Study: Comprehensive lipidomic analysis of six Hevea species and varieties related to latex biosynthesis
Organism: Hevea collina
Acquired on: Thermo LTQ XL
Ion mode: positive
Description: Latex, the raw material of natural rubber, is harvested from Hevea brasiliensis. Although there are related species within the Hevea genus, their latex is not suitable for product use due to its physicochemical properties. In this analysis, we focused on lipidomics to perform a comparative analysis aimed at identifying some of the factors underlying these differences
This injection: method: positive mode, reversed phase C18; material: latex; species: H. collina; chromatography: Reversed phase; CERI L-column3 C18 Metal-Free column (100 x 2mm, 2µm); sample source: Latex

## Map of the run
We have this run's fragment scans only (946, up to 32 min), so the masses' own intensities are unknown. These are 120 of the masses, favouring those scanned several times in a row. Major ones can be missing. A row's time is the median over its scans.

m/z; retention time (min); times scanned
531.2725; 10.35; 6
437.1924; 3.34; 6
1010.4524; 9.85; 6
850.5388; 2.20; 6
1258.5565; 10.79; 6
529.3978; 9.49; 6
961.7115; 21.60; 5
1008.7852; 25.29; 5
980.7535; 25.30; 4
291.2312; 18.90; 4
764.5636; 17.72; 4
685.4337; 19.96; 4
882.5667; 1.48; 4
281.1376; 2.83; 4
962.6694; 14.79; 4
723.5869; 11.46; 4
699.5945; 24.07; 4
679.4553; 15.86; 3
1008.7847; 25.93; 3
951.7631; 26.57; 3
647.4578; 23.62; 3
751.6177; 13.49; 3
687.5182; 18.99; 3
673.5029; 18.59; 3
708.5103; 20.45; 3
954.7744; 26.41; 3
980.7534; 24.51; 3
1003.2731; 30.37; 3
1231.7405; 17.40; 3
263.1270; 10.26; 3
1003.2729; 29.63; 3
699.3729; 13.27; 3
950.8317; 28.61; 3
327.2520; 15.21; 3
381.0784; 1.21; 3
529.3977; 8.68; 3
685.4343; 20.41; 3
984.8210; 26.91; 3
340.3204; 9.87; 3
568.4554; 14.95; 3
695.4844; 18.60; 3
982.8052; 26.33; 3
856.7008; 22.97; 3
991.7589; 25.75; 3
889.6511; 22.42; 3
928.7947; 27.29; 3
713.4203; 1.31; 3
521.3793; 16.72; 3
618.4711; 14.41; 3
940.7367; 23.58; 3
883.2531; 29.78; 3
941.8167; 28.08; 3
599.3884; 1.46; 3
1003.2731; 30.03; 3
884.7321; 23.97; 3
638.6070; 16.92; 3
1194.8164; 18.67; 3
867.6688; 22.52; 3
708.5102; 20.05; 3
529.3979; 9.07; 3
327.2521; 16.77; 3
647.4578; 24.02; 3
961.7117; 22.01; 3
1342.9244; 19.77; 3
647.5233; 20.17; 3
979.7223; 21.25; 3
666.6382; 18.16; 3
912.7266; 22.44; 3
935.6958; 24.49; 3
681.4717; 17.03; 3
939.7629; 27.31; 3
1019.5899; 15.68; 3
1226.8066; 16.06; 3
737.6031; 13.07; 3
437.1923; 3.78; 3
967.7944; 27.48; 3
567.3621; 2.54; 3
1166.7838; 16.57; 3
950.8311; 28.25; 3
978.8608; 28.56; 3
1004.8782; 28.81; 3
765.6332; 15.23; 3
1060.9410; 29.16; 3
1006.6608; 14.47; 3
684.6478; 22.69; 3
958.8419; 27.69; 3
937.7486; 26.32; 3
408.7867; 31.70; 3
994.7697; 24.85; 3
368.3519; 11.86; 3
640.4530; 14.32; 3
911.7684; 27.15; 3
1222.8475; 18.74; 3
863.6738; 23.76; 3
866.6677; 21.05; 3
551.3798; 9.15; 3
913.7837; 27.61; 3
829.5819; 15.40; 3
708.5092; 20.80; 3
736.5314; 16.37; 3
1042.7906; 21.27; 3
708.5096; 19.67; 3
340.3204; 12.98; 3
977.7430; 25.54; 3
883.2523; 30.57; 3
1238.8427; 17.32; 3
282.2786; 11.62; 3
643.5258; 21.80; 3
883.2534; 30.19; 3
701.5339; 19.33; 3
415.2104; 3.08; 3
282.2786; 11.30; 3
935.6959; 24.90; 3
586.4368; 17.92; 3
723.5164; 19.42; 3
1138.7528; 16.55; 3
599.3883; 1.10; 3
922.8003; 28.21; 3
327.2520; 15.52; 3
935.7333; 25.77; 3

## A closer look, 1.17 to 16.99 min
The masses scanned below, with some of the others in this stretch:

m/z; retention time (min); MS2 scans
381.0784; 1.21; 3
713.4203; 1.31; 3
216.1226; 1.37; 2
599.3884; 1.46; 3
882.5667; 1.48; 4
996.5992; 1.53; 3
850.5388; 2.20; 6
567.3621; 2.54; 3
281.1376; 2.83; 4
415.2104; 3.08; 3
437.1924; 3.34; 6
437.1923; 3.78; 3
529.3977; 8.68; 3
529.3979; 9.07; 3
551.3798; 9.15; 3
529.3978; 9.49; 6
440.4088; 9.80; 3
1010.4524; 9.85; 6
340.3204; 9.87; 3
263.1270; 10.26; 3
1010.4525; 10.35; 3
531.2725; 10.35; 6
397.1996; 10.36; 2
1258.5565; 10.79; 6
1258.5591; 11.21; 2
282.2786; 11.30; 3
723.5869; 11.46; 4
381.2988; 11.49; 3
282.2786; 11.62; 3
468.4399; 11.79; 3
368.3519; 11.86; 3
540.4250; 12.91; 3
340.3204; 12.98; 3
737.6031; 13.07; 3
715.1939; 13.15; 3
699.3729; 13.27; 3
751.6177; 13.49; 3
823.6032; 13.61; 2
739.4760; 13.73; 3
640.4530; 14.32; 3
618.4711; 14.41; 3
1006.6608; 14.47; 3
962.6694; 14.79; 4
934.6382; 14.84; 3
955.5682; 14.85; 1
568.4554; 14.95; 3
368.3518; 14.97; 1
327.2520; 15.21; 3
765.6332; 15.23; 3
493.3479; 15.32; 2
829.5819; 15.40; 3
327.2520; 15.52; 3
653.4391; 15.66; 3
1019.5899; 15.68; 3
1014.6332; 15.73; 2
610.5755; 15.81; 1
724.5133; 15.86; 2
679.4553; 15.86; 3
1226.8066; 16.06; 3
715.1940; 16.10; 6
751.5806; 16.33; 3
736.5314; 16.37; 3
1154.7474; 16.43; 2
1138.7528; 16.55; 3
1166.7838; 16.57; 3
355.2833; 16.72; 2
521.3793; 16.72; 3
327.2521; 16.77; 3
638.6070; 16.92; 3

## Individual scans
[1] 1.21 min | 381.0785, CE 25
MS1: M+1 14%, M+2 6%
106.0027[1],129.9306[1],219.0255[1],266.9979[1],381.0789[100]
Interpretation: Tentative composition C15H18NaO10+.

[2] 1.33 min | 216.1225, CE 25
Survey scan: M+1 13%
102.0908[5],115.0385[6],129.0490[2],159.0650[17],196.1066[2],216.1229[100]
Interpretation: Ion formula C10H18NO4+; adduct and structure open.
Peak assignments:
- 102.0908: C5H12NO+
- 115.0385: C5H7O3+
- 159.0650: C7H11O4+
- 216.1229: C10H18NO4+ (precursor)

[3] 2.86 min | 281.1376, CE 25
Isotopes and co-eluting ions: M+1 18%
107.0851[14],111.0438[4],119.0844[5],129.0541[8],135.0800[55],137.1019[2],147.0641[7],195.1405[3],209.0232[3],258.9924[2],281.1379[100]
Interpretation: Ion formula C15H21O5+; adduct and structure open.
Candidates for C15H22O6 [M+H-H2O]+, with the chance of each:
- Cc1ccc(C2OC(CO)C(O)C(C(O)CO)O2)cc1C 10%
- Cc1ccc(C2OCC(O)C(C(O)C(O)CO)O2)cc1C 5%
- other 85%
Peak assignments:
- 107.0851: C8H11+
- 111.0438: C6H7O2+
- 119.0844: C9H11+
- 129.0541: C6H9O3+
- 135.0800: C9H11O+
- 147.0641: C6H11O4+
- 281.1379: C15H21O5+ (precursor)

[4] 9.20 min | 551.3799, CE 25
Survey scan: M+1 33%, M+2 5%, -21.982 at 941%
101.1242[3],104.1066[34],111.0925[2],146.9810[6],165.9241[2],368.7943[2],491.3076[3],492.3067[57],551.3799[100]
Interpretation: Candidate ion formulas, none certain: C32H52N2NaO4+ 0.09. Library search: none.

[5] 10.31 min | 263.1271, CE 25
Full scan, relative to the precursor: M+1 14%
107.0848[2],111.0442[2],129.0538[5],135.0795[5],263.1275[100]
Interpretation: Ion formula C15H19O4+; adduct and structure open.
Peak assignments:
- 107.0848: C8H11+
- 111.0442: C6H7O2+
- 129.0538: C6H9O3+
- 135.0795: C9H11O+
- 263.1275: C15H19O4+ (precursor)

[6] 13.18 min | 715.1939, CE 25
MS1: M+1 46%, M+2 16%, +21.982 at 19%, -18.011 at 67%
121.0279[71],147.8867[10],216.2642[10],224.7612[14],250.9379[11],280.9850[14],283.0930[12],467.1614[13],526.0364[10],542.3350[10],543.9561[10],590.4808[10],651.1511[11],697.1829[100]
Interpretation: No formula scored well. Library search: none.

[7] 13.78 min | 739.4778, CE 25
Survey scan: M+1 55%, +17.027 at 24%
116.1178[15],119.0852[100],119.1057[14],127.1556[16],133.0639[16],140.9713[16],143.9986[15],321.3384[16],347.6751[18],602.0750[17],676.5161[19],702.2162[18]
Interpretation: No formula scored well. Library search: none.

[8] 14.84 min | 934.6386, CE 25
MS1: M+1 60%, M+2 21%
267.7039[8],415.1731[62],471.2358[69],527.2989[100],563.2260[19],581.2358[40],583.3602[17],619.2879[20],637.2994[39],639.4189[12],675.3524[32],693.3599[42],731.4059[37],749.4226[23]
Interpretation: [M+NH4]+ of C56H84O10; best candidate, uncertain: CC(C)(C)c1cc(CCC(=O)OCC(CO)(COC(=O)CCc2cc(C(C)(C)C)c(O)c(C(C)(C)C)c2)COC(=O)CCc2cc(C(C)(C)C)c(O)c(C(C)(C)C)c2)cc(C(C)(C)C)c1O.
Candidates for C56H84O10 [M+NH4]+, with the chance of each:
- CC(C)(C)c1cc(CCC(=O)OCC(CO)(COC(=O)CCc2cc(C(C)(C)C)c(O)c(C(C)(C)C)c2)COC(=O)CCc2cc(C(C)(C)C)c(O)c(C(C)(C)C)c2)cc(C(C)(C)C)c1O 66%
- other 34%
Peak assignments:
- 415.1731: C23H27O7+
- 471.2358: C27H35O7+
- 527.2989: C31H43O7+
- 581.2358: C32H37O10+
- 583.3602: C35H51O7+
- 637.2994: C36H45O10+
- 693.3599: C40H53O10+
- 749.4226: C44H61O10+

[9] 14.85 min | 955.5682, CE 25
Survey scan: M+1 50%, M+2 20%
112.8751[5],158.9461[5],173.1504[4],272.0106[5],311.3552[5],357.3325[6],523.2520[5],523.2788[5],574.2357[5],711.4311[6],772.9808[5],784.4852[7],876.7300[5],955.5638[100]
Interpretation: Comes out with scan 8, and the two masses fit one molecule, C56H84O10, as [M+NH4]+ there and [M+K]+ here. The ion is then C56H84KO10+.

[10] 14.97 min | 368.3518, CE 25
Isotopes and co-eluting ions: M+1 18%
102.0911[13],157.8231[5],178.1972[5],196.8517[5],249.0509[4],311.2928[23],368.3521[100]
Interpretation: Ion formula C23H46NO2+; adduct and structure open.
Peak assignments:
- 102.0911: C5H12NO+
- 311.2928: C20H39O2+
- 368.3521: C23H46NO2+ (precursor)

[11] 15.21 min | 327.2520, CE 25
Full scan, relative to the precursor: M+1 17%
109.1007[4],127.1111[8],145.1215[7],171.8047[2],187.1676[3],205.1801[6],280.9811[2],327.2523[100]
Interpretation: Tentative composition C19H35O4+. A better scan would help confirm this.
Peak assignments:
- 109.1007: C8H13+
- 127.1111: C8H15O+
- 145.1215: C8H17O2+
- 187.1676: C11H23O2+
- 327.2523: C19H35O4+ (precursor)

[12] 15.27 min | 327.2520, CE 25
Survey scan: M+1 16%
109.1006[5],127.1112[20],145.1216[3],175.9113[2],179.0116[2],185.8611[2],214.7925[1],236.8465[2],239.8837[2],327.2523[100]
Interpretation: Tentative composition C19H35O4+.
Peak assignments:
- 109.1006: C8H13+
- 127.1112: C8H15O+
- 145.1216: C8H17O2+
- 327.2523: C19H35O4+ (precursor)

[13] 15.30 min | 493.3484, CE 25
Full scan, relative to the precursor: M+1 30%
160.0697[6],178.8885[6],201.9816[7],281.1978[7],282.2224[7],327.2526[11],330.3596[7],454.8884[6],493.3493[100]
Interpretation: Tentative composition C27H50NaO6+. A better scan would help confirm this.

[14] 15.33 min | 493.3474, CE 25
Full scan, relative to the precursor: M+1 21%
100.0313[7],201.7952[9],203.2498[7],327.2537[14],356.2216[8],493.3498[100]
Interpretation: Tentative composition C27H50NaO6+. A better scan would help confirm this.

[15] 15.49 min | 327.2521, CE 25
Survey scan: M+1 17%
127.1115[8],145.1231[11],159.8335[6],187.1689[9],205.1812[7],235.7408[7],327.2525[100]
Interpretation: Tentative composition C19H35O4+. A better scan would help confirm this.

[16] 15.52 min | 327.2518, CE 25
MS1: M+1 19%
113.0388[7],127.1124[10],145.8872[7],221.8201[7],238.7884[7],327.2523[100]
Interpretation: Ion formula C19H35O4+; adduct and structure open. A better scan would help confirm this.

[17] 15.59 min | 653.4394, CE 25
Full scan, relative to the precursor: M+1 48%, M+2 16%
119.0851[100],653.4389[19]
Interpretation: Candidate ion formulas, none certain: C40H61O7+ 0.16. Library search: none.

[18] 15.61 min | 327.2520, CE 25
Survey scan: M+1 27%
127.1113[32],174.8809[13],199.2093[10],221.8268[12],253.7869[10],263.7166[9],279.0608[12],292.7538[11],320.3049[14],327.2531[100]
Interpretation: Ion formula C19H35O4+; adduct and structure open. A better scan would help confirm this.

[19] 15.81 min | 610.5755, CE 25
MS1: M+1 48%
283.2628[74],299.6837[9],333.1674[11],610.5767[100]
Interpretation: Ion formula C38H76NO4+; adduct and structure open.

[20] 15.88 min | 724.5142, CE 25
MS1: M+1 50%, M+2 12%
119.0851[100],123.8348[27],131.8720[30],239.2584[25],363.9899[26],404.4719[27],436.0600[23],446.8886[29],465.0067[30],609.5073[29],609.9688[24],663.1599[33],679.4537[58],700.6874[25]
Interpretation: Neutral losses: C2H7N to 679.4537. No formula scored well. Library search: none.

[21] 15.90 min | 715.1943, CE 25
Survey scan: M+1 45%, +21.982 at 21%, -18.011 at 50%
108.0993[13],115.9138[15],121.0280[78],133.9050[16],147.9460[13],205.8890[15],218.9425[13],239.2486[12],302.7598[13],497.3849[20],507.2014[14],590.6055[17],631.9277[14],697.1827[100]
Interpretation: Neutral losses: H2O to 697.1827. Candidate ion formulas, none certain: C28H40KN2O17+ 0.51. If right, neutral C28H40N2O17, [M+K]+. Assuming C28H40KN2O17+: fragment formulas: 697.1827 C28H38KN2O16+, 507.2014 C17H35N2O15+, 121.0280 C7H5O2+. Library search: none.

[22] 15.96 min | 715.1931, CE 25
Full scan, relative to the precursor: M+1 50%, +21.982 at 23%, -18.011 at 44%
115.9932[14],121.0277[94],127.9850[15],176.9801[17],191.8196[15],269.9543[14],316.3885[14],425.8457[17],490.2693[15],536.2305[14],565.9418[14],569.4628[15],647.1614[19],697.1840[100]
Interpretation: No formula scored well. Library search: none.

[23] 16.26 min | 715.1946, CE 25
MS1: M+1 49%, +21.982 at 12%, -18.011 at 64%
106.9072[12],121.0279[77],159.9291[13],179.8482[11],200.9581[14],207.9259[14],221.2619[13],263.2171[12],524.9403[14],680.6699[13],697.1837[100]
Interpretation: No formula scored well. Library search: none.

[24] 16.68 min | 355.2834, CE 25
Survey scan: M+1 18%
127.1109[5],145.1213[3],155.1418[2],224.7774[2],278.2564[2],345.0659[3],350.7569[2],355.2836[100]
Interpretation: Tentative composition C21H39O4+.
Peak assignments:
- 127.1109: C8H15O+
- 145.1213: C8H17O2+
- 155.1418: C10H19O+
- 355.2836: C21H39O4+ (precursor)

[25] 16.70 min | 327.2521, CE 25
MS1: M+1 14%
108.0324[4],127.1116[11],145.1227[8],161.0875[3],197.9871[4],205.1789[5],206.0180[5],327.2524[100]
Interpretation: Tentative composition C19H35O4+.

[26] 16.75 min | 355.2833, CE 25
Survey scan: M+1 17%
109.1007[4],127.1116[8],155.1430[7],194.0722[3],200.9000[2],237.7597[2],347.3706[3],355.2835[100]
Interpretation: Tentative composition C21H39O4+.
Peak assignments:
- 109.1007: C8H13+
- 127.1116: C8H15O+
- 155.1430: C10H19O+
- 355.2835: C21H39O4+ (precursor)

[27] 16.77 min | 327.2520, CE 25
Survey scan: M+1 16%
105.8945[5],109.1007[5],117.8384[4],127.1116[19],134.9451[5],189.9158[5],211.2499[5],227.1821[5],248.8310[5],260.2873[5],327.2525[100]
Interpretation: Tentative composition C19H35O4+.

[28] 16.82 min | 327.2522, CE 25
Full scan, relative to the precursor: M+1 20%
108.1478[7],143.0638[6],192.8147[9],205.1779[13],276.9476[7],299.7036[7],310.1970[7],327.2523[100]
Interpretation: Tentative composition C19H35O4+.

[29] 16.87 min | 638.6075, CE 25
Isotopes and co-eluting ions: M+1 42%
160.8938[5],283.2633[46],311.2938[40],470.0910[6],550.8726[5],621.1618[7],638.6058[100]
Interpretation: Tentative composition C40H80NO4+. A better scan would help confirm this.

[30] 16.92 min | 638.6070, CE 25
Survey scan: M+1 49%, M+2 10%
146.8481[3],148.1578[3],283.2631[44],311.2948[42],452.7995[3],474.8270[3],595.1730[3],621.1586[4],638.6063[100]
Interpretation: Tentative composition C40H80NO4+.

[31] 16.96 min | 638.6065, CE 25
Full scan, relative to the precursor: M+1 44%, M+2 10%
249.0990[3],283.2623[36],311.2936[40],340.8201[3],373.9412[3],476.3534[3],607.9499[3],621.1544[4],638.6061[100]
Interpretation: Tentative composition C40H80NO4+.
Peak assignments:
- 283.2623: C18H35O2+
- 311.2936: C20H39O2+
- 638.6061: C40H80NO4+ (precursor)

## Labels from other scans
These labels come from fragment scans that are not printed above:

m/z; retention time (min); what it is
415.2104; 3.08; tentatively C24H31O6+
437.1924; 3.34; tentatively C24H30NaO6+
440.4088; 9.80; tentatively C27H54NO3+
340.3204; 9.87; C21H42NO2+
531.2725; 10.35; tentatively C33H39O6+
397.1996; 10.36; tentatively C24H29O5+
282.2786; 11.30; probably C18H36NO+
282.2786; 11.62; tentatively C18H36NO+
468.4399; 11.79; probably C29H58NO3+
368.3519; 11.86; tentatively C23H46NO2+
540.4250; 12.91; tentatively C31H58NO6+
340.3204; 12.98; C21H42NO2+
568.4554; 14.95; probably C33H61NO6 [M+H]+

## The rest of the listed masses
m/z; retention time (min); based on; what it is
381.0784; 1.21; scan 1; tentatively C15H18NaO10+
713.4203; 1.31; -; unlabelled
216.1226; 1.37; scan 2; C10H18NO4+
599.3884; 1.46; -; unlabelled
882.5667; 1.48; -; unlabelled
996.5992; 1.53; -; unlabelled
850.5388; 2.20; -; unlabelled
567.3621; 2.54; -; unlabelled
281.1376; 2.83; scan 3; C15H21O5+
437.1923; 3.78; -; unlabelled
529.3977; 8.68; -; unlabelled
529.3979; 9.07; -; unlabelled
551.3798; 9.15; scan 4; unlabelled
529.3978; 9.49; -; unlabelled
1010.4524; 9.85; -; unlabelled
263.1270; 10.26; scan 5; C15H19O4+
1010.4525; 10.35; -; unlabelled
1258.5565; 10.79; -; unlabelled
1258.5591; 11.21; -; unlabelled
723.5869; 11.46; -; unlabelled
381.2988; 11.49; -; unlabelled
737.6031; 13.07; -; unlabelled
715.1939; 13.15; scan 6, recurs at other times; unlabelled (perhaps background, or a peak's tail)
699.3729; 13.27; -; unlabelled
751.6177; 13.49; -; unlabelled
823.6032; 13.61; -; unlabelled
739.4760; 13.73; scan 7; unlabelled
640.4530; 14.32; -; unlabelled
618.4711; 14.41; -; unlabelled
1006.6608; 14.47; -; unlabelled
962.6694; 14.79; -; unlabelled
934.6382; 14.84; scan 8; tentatively CC(C)(C)c1cc(CCC(=O)OCC(CO)(COC(=O)CCc2cc(C(C)(C)C)c(O)c(C(C)(C)C)c2)COC(=O)CCc2cc(C(C)(C)C)c(O)c(C(C)(C)C)c2)cc(C(C)(C)C)c1O, C56H84O10 [M+NH4]+, usually a lab contaminant
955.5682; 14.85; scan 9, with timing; probably [M+K]+ of the molecule that gives 934.6382 (C56H84O10), usually a lab contaminant
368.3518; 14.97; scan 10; C23H46NO2+
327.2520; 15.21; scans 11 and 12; tentatively C19H35O4+
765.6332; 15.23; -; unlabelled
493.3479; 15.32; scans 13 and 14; tentatively C27H50NaO6+
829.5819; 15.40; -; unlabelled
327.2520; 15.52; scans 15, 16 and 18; tentatively C19H35O4+
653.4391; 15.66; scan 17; unlabelled
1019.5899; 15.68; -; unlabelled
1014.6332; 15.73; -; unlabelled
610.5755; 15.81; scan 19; probably C38H76NO4+
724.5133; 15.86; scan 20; unlabelled
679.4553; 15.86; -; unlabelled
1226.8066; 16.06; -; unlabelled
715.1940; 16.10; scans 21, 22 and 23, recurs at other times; unlabelled (perhaps background, or a peak's tail)
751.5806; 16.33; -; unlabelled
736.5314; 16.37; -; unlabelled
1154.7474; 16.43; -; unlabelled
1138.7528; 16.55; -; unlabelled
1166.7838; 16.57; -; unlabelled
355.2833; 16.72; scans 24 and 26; tentatively C21H39O4+
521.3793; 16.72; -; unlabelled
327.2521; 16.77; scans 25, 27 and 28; tentatively C19H35O4+
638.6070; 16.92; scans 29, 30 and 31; tentatively C40H80NO4+

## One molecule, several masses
- At 14.84 min, 2 masses probably come from one molecule, tentatively CC(C)(C)c1cc(CCC(=O)OCC(CO)(COC(=O)CCc2cc(C(C)(C)C)c(O)c(C(C)(C)C)c2)COC(=O)CCc2cc(C(C)(C)C)c(O)c(C(C)(C)C)c2)cc(C(C)(C)C)c1O (C56H84O10), usually a lab contaminant: 934.6382 [M+NH4]+ and 955.5682 [M+K]+.